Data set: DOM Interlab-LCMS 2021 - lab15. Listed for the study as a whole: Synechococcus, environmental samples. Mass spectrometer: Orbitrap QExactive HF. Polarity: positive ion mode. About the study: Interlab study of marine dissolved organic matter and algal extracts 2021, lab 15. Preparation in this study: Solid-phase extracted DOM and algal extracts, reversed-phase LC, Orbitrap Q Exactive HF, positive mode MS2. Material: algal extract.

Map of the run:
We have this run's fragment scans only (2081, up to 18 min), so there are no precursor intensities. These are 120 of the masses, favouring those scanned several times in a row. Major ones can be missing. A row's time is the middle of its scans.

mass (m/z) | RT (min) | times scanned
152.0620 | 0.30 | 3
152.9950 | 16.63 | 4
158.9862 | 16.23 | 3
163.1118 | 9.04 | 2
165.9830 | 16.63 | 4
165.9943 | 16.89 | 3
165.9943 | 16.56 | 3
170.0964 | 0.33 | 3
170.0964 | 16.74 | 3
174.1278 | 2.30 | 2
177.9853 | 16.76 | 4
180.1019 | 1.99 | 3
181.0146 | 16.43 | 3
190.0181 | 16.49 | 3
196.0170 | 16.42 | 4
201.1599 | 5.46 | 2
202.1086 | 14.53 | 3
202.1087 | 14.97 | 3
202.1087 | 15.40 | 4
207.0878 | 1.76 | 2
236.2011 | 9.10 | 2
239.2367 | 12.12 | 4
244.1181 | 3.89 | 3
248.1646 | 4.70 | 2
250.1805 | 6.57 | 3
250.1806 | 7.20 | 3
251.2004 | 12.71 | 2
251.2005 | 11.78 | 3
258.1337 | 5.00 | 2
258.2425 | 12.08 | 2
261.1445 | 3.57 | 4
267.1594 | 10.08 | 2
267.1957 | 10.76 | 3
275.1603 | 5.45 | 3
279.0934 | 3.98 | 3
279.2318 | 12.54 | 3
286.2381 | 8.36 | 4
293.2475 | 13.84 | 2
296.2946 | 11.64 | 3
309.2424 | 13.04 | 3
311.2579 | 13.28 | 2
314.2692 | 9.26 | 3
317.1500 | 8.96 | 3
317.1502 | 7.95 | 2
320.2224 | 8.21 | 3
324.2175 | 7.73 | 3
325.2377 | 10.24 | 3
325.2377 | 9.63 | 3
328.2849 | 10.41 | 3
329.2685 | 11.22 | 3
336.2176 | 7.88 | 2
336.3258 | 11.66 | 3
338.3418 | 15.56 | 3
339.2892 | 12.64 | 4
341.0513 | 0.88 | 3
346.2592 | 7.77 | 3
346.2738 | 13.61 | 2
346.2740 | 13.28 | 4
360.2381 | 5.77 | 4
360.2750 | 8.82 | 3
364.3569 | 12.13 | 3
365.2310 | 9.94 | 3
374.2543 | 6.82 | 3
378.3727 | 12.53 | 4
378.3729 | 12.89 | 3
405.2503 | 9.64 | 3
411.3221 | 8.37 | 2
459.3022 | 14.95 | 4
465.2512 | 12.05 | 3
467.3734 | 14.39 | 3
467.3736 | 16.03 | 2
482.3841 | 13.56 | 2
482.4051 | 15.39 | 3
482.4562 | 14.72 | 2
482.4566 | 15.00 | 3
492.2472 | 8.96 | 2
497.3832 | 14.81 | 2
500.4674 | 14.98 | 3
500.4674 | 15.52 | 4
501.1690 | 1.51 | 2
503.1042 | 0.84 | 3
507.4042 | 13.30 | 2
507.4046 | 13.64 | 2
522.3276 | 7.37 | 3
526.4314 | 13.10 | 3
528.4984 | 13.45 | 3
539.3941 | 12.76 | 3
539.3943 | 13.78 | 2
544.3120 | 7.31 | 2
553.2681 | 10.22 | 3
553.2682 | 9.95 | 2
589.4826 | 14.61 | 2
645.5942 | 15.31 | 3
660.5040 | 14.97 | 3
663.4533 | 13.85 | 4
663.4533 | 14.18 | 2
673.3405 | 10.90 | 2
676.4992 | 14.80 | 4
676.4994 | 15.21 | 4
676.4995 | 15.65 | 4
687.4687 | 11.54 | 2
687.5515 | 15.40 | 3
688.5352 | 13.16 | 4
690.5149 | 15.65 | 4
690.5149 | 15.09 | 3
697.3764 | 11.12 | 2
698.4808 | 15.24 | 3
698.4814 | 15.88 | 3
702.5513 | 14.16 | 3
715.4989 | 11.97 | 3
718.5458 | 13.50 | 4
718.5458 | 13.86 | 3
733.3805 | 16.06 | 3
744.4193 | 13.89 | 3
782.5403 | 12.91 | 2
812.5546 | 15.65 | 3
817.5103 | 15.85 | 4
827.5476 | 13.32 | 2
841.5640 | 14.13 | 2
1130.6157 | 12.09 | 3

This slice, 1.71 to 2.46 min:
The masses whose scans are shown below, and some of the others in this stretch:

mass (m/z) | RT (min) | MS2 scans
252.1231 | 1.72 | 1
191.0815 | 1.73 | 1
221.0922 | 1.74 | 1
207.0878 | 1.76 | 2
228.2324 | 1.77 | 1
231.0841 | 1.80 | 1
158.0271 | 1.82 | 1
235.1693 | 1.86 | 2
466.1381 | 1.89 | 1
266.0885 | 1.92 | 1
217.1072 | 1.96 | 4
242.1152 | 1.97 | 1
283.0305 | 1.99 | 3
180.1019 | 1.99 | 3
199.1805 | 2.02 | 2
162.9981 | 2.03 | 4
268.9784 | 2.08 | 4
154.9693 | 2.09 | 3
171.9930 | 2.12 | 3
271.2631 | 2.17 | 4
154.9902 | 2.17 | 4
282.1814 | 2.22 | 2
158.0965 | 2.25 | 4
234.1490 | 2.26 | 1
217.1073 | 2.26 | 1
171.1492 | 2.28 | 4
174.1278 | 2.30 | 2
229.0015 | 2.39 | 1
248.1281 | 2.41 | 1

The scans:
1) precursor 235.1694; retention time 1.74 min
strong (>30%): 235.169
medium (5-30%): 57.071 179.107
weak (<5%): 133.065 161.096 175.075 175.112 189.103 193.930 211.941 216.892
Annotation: Ion C15H23O2+, likely [M+H]+ of C15H22O2; structure open.
Chance of each structure for C15H22O2 [M+H]+:
CCc1ccc(C(=O)OC(CC)C(C)C)cc1, p=49%
3,5-Ditert-butyl-4-hydroxybenzaldehyde, CC(C)(C)c1cc(C=O)cc(C(C)(C)C)c1O, p=6%
not listed, p=45%
Peaks:
57.071 C4H9+ loss of C11H14O2
133.065 C9H9O+ loss of C6H14O
161.096 C11H13O+ loss of C4H10O
175.112 C12H15O+ loss of C3H8O
179.107 C11H15O2+ loss of C4H8
235.169 C15H23O2+ (precursor)

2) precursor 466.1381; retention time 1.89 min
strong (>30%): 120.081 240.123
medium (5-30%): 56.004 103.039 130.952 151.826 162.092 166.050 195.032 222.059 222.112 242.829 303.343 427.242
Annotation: Tentative composition C18H28NO11S+.
Chance of each structure for C18H27NO11S [M+H]+:
NC(Cc1ccccc1)C(=O)OCC(O)COC1OC(CS(=O)(=O)O)C(O)C(O)C1O (in silico), p=14%
not listed, p=86%
Peaks:
103.039 C4H7O3+
120.081 C8H10N+
162.092 C10H12NO+
166.050 C8H8NO3+
222.059 C11H12NO2S+
222.112 C12H16NO3+
240.123 C12H18NO4+

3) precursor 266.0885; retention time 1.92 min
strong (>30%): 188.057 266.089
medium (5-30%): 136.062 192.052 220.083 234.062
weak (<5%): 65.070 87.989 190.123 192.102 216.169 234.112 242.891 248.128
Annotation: Ion C10H12N5O4+, likely [M+H]+ of C10H11N5O4; structure open. Class: Carboxylic acids and derivatives.
Chance of each structure for C10H11N5O4 [M+H]+:
COC(=O)CC(Nc1ncnc2nc[nH]c12)C(=O)O (in silico), p=10%
2-(7H-purin-6-ylamino)pentanedioic acid, O=C(O)CCC(Nc1ncnc2nc[nH]c12)C(=O)O, p=4%
not listed, p=86%
Peaks:
136.062 C5H6N5+ loss of C5H6O4
188.057 C8H6N5O+ loss of C2H6O3
192.052 C7H6N5O2+ loss of C3H6O2
220.083 C9H10N5O2+ loss of CH2O2
234.062 C9H8N5O3+ loss of CH4O
266.089 C10H12N5O4+ (precursor)

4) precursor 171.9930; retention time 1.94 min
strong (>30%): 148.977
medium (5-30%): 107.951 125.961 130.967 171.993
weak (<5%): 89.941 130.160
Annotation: Likely inorganic or metal-containing ion.

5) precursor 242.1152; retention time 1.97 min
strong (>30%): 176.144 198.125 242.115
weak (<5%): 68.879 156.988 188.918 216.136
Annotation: Tentative composition C13H17NNaO2+.
Peaks:
198.125 C12H17NNa+ loss of CO2
242.115 C13H17NNaO2+ (precursor)

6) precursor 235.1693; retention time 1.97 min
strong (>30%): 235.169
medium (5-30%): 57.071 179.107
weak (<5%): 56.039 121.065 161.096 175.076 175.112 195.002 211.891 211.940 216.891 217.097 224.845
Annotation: Ion C15H23O2+, likely [M+H]+ of C15H22O2; structure open.
Chance of each structure for C15H22O2 [M+H]+:
3,5-Ditert-butyl-4-hydroxybenzaldehyde, CC(C)(C)c1cc(C=O)cc(C(C)(C)C)c1O, p=22%
not listed, p=78%
Peaks:
57.071 C4H9+ loss of C11H14O2
121.065 C8H9O+ loss of C7H14O
161.096 C11H13O+ loss of C4H10O
175.112 C12H15O+ loss of C3H8O
179.107 C11H15O2+ loss of C4H8
235.169 C15H23O2+ (precursor)

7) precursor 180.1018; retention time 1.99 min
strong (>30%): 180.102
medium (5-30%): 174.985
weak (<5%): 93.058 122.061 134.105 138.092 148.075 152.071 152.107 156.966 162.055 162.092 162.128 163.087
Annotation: Ion C10H14NO2+, likely [M+H]+ of C10H13NO2; structure open.

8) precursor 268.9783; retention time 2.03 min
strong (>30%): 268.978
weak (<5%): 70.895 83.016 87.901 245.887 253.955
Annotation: Likely inorganic or metal-containing ion.

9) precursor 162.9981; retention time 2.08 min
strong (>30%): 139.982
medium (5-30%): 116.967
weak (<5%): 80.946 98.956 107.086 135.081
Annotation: Likely inorganic or metal-containing ion.

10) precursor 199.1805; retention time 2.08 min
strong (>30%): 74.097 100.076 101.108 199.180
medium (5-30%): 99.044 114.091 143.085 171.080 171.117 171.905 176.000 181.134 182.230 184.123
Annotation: Ion C11H23N2O+, likely [M+H]+ of C11H22N2O; structure open.
Peaks:
74.097 C4H12N+ loss of C7H11NO
100.076 C5H10NO+ loss of C6H13N
101.108 C5H13N2+ loss of C6H10O
114.091 C6H12NO+ loss of C5H11N
199.180 C11H23N2O+ (precursor)

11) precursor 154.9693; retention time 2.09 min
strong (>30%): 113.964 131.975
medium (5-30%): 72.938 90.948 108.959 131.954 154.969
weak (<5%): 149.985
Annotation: Likely inorganic or metal-containing ion.

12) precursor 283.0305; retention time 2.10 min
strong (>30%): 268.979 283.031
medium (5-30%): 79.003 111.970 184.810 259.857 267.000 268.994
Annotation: Likely inorganic or metal-containing ion.

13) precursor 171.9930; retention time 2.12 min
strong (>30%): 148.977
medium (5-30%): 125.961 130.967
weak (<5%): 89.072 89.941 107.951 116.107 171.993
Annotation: Likely inorganic or metal-containing ion.

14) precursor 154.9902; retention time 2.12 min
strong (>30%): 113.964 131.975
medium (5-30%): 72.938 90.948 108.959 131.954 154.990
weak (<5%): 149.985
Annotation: Likely inorganic or metal-containing ion.

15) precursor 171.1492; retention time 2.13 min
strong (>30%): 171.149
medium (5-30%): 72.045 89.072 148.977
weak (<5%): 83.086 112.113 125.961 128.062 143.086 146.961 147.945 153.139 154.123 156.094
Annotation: [M+H]+ of C9H18N2O; best candidate, uncertain: 3-Cyclohexyl-1,1-dimethylurea, CN(C)C(=O)NC1CCCCC1.
Chance of each structure for C9H18N2O [M+H]+:
3-Cyclohexyl-1,1-dimethylurea, CN(C)C(=O)NC1CCCCC1, p=55%
not listed, p=45%
Peaks:
72.045 C3H6NO+ loss of C6H13N
83.086 C6H11+ loss of C3H8N2O
89.072 C3H9N2O+ loss of C6H10
112.113 C7H14N+ loss of C2H5NO
153.139 C9H17N2+ loss of H2O
154.123 C9H16NO+ loss of NH3
171.149 C9H19N2O+ (precursor)

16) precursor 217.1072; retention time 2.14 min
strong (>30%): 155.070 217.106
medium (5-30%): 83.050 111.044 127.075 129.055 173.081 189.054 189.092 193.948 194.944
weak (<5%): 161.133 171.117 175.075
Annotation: Ion C10H17O5+, likely [M+H]+ of C10H16O5; structure open.
Peaks:
83.050 C5H7O+ loss of C5H10O4
111.044 C6H7O2+ loss of C4H10O3
127.075 C7H11O2+ loss of C3H6O3
129.055 C6H9O3+ loss of C4H8O2
155.070 C8H11O3+ loss of C2H6O2
173.081 C8H13O4+ loss of C2H4O
217.106 C10H17O5+ (precursor)

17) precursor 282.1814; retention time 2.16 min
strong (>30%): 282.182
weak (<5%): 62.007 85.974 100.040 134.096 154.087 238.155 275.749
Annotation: Tentative composition C14H24N3O3+. This scan alone may not settle the call.
Peaks:
100.040 C4H6NO2+ loss of C10H18N2O
134.096 C9H12N+ loss of C5H12N2O3
154.087 C8H12NO2+ loss of C6H12N2O
238.155 C12H20N3O2+ loss of C2H4O
282.182 C14H24N3O3+ (precursor)

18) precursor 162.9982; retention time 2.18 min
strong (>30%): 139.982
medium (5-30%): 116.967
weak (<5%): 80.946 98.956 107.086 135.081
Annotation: Likely inorganic or metal-containing ion.

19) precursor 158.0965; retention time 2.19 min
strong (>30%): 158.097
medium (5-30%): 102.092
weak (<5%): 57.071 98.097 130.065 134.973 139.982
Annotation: Neutral losses: C2H4 to 130.065. Fragments with one fitting formula: 130.065 C9H8N+. No formula scored well. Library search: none.

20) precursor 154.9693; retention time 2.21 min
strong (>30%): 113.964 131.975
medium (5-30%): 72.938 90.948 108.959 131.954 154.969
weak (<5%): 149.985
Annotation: Likely inorganic or metal-containing ion.

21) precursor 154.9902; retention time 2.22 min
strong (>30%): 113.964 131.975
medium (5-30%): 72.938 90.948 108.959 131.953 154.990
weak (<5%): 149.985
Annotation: Likely inorganic or metal-containing ion.

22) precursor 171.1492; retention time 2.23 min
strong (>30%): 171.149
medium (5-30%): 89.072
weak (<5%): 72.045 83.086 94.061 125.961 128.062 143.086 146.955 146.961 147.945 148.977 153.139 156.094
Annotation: [M+H]+ of C9H18N2O; best candidate, uncertain: 3-Cyclohexyl-1,1-dimethylurea, CN(C)C(=O)NC1CCCCC1.
Chance of each structure for C9H18N2O [M+H]+:
3-Cyclohexyl-1,1-dimethylurea, CN(C)C(=O)NC1CCCCC1, p=56%
not listed, p=44%
Peaks:
72.045 C3H6NO+ loss of C6H13N
83.086 C6H11+ loss of C3H8N2O
89.072 C3H9N2O+ loss of C6H10
153.139 C9H17N2+ loss of H2O
171.149 C9H19N2O+ (precursor)

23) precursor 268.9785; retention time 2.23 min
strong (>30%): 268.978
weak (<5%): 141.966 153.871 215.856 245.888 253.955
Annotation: Likely inorganic or metal-containing ion.

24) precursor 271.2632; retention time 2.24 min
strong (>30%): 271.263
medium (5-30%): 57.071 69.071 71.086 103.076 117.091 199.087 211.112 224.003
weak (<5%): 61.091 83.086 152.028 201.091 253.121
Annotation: Ion C17H35O2+, likely [M+H]+ of C17H34O2; structure open.
Chance of each structure for C17H34O2 [M+H]+:
Methyl hexadecanoate, CCCCCCCCCCCCCCCC(=O)OC, p=10%
not listed, p=90%
Peaks:
57.071 C4H9+
69.071 C5H9+
71.086 C5H11+
83.086 C6H11+ loss of C11H24O2
103.076 C5H11O2+ loss of C12H24
117.091 C6H13O2+ loss of C11H22
271.263 C17H35O2+ (precursor)

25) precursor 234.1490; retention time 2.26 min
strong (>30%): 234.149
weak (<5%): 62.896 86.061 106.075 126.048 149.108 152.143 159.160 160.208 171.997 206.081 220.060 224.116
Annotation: Tentative composition C14H20NO2+.

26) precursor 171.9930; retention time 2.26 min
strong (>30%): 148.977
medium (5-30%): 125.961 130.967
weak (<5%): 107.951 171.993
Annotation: Likely inorganic or metal-containing ion.

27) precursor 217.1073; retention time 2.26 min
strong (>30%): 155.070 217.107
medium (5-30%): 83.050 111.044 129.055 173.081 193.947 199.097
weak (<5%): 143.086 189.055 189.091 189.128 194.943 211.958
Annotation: Tentative composition C10H17O5+. The call may need more than this one scan.
Chance of each structure:
Lactone G (AA-DEG), O=C1CCCCC(=O)OCCOCCO1 as [M+H]+, p=24%
bis(2-hydroxyethyl) hexanedioate, O=C(CCCCC(=O)OCCO)OCCO as [M+H-H2O]+, p=14%
not listed, p=62%
Peaks:
83.050 C5H7O+ loss of C5H10O4
111.044 C6H7O2+ loss of C4H10O3
129.055 C6H9O3+ loss of C4H8O2
155.070 C8H11O3+ loss of C2H6O2
173.081 C8H13O4+ loss of C2H4O
199.097 C10H15O4+ loss of H2O
217.107 C10H17O5+ (precursor)

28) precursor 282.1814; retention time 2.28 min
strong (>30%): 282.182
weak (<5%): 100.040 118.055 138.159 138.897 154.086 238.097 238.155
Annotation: Ion C14H24N3O3+, likely [M+H]+ of C14H23N3O3; structure open.
Peaks:
100.040 C4H6NO2+ loss of C10H18N2O
154.086 C8H12NO2+ loss of C6H12N2O
238.155 C12H20N3O2+ loss of C2H4O
282.182 C14H24N3O3+ (precursor)

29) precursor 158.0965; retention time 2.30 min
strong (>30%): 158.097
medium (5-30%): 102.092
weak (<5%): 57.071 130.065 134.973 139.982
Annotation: Fragments with one fitting formula: 130.065 C9H8N+. No formula scored well. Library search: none.

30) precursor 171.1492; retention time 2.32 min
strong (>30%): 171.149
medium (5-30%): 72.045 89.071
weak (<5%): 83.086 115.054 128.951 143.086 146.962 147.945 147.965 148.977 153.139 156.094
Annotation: [M+H]+ of C9H18N2O; best candidate, uncertain: 3-Cyclohexyl-1,1-dimethylurea, CN(C)C(=O)NC1CCCCC1.
Chance of each structure for C9H18N2O [M+H]+:
3-Cyclohexyl-1,1-dimethylurea, CN(C)C(=O)NC1CCCCC1, p=56%
not listed, p=44%
Peaks:
72.045 C3H6NO+ loss of C6H13N
83.086 C6H11+ loss of C3H8N2O
89.071 C3H9N2O+ loss of C6H10
153.139 C9H17N2+ loss of H2O
171.149 C9H19N2O+ (precursor)

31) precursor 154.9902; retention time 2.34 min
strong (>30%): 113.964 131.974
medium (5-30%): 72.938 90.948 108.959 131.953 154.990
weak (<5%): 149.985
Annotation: Likely inorganic or metal-containing ion.

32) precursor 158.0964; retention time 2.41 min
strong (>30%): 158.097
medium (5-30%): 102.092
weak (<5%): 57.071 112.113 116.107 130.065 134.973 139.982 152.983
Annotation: No formula scored well. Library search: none.

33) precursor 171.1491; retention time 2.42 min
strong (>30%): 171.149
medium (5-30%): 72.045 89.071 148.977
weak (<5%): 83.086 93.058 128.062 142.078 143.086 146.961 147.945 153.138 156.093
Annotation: [M+H]+ of C9H18N2O; best candidate, uncertain: 3-Cyclohexyl-1,1-dimethylurea, CN(C)C(=O)NC1CCCCC1.
Chance of each structure for C9H18N2O [M+H]+:
3-Cyclohexyl-1,1-dimethylurea, CN(C)C(=O)NC1CCCCC1, p=56%
not listed, p=44%
Peaks:
72.045 C3H6NO+ loss of C6H13N
83.086 C6H11+ loss of C3H8N2O
89.071 C3H9N2O+ loss of C6H10
153.138 C9H17N2+ loss of H2O
171.149 C9H19N2O+ (precursor)

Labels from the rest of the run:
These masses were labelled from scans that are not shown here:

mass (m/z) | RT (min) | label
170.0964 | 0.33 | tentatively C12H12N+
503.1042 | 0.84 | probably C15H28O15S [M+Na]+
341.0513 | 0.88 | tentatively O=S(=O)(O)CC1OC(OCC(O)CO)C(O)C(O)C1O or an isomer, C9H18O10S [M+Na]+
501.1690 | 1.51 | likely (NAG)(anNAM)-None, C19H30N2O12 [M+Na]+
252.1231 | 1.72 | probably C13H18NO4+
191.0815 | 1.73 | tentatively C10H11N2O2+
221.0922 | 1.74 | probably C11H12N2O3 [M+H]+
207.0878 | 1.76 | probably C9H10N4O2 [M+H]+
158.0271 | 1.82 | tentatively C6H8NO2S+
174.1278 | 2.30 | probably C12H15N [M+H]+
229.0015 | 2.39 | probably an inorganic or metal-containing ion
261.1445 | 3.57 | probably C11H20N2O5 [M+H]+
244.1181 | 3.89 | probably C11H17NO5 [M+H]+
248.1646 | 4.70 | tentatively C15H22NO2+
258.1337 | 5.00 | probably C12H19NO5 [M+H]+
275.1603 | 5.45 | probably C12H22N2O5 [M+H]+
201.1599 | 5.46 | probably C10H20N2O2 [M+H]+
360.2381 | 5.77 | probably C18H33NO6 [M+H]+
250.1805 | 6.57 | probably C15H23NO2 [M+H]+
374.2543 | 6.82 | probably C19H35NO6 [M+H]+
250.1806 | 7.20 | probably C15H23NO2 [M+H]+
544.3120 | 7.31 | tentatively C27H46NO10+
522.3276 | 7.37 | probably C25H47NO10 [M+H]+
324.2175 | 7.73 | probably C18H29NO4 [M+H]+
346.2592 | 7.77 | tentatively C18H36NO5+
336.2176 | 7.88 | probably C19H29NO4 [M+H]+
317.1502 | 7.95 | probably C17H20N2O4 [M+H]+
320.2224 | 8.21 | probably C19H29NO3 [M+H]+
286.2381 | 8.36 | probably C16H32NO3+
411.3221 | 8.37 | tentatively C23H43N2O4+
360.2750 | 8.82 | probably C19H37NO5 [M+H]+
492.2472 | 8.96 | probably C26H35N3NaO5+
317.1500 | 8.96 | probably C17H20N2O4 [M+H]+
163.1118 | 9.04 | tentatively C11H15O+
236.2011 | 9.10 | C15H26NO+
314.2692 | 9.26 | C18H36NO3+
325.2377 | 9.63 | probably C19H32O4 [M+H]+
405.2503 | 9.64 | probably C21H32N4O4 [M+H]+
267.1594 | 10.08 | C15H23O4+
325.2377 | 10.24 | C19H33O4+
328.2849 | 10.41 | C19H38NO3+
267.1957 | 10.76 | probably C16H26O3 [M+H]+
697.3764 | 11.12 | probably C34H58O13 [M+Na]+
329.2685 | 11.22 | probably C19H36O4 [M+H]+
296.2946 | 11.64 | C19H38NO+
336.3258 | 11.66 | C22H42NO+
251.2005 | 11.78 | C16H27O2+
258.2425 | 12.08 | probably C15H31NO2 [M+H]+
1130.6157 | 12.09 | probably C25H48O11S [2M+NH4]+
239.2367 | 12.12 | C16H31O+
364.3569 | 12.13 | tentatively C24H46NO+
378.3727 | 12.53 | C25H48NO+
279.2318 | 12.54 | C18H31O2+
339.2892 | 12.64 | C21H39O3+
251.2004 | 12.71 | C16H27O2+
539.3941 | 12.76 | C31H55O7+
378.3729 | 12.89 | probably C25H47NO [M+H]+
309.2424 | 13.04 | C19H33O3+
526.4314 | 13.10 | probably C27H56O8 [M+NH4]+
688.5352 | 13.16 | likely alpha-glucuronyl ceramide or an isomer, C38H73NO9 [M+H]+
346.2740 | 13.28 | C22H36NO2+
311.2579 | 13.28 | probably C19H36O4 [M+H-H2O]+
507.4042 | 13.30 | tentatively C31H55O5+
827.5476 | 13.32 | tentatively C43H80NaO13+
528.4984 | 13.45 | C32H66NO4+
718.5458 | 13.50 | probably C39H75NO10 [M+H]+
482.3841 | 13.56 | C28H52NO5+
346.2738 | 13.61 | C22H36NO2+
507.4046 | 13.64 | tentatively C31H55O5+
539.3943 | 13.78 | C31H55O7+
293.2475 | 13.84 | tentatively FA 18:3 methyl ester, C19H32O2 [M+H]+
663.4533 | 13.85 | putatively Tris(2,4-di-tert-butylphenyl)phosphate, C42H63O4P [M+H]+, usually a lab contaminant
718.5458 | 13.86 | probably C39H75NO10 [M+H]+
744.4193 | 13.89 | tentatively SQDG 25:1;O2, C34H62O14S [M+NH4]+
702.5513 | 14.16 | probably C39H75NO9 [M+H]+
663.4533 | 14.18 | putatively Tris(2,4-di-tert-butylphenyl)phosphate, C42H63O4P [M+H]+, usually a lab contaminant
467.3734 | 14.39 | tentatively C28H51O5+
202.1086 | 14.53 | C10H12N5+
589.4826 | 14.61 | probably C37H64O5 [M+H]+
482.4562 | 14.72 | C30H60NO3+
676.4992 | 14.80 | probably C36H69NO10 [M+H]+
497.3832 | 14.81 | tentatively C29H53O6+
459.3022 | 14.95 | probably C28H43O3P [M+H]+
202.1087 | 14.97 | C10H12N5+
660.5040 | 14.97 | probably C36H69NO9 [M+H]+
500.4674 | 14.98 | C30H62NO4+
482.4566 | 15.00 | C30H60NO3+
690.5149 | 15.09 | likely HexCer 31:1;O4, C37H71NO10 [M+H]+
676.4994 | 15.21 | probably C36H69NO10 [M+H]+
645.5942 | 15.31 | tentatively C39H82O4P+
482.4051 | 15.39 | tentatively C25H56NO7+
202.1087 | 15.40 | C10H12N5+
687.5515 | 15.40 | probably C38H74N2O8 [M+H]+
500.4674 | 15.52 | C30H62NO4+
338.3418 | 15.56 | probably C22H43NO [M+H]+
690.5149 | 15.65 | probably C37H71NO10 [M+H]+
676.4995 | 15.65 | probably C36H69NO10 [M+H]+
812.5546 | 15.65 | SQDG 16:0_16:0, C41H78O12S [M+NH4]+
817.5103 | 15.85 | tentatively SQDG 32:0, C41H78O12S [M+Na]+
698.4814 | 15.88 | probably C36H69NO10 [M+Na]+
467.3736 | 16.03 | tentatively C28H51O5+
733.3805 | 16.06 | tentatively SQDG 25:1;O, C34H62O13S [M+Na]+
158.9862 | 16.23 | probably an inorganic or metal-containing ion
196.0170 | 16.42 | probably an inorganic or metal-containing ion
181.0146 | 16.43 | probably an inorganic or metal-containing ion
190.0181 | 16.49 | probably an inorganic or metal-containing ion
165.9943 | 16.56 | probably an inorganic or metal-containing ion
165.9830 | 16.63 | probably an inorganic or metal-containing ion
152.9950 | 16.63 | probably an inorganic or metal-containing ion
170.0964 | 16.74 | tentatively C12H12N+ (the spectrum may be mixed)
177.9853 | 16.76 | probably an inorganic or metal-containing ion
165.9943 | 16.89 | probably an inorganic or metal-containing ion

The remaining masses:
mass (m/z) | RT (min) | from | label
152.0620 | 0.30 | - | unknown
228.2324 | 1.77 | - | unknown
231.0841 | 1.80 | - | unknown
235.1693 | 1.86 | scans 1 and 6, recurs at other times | probably C15H22O2 [M+H]+ (perhaps background, or a peak's tail)
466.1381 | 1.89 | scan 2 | tentatively C18H28NO11S+
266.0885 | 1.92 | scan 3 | probably C10H11N5O4 [M+H]+
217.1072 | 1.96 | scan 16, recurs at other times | probably C10H16O5 [M+H]+ (perhaps background, or a peak's tail)
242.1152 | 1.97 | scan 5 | tentatively C13H17NNaO2+
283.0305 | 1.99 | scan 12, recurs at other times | probably an inorganic or metal-containing ion (perhaps background, or a peak's tail)
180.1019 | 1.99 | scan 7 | probably C10H13NO2 [M+H]+
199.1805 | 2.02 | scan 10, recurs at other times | probably C11H22N2O [M+H]+ (perhaps background, or a peak's tail)
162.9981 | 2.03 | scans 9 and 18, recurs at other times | probably an inorganic or metal-containing ion (perhaps background, or a peak's tail)
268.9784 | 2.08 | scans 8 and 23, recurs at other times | probably an inorganic or metal-containing ion (perhaps background, or a peak's tail)
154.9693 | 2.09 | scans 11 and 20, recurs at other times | probably an inorganic or metal-containing ion (perhaps background, or a peak's tail)
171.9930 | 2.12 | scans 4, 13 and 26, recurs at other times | probably an inorganic or metal-containing ion (perhaps background, or a peak's tail)
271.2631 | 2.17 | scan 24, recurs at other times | probably C17H34O2 [M+H]+ (perhaps background, or a peak's tail)
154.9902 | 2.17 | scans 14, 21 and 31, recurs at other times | probably an inorganic or metal-containing ion (perhaps background, or a peak's tail)
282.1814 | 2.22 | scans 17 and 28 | probably C14H23N3O3 [M+H]+
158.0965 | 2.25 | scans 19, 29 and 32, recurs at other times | unknown (perhaps background, or a peak's tail)
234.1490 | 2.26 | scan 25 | tentatively C14H20NO2+
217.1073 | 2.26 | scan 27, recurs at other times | tentatively C10H17O5+ (perhaps background, or a peak's tail)
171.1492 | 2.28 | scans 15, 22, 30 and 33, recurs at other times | tentatively 3-Cyclohexyl-1,1-dimethylurea, C9H18N2O [M+H]+ (perhaps background, or a peak's tail)
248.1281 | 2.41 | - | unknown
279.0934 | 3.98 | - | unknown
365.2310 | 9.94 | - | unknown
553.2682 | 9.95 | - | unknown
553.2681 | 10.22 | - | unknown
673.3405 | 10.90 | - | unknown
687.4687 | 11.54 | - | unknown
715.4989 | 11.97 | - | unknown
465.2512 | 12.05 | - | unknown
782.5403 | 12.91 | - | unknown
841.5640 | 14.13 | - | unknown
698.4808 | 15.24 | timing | probably [M+Na]+ of the molecule that gives 676.4994 (C36H69NO10)

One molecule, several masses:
- At 15.21 min, 2 masses probably come from one molecule, C36H69NO10: 676.4994 [M+H]+ and 698.4808 [M+Na]+.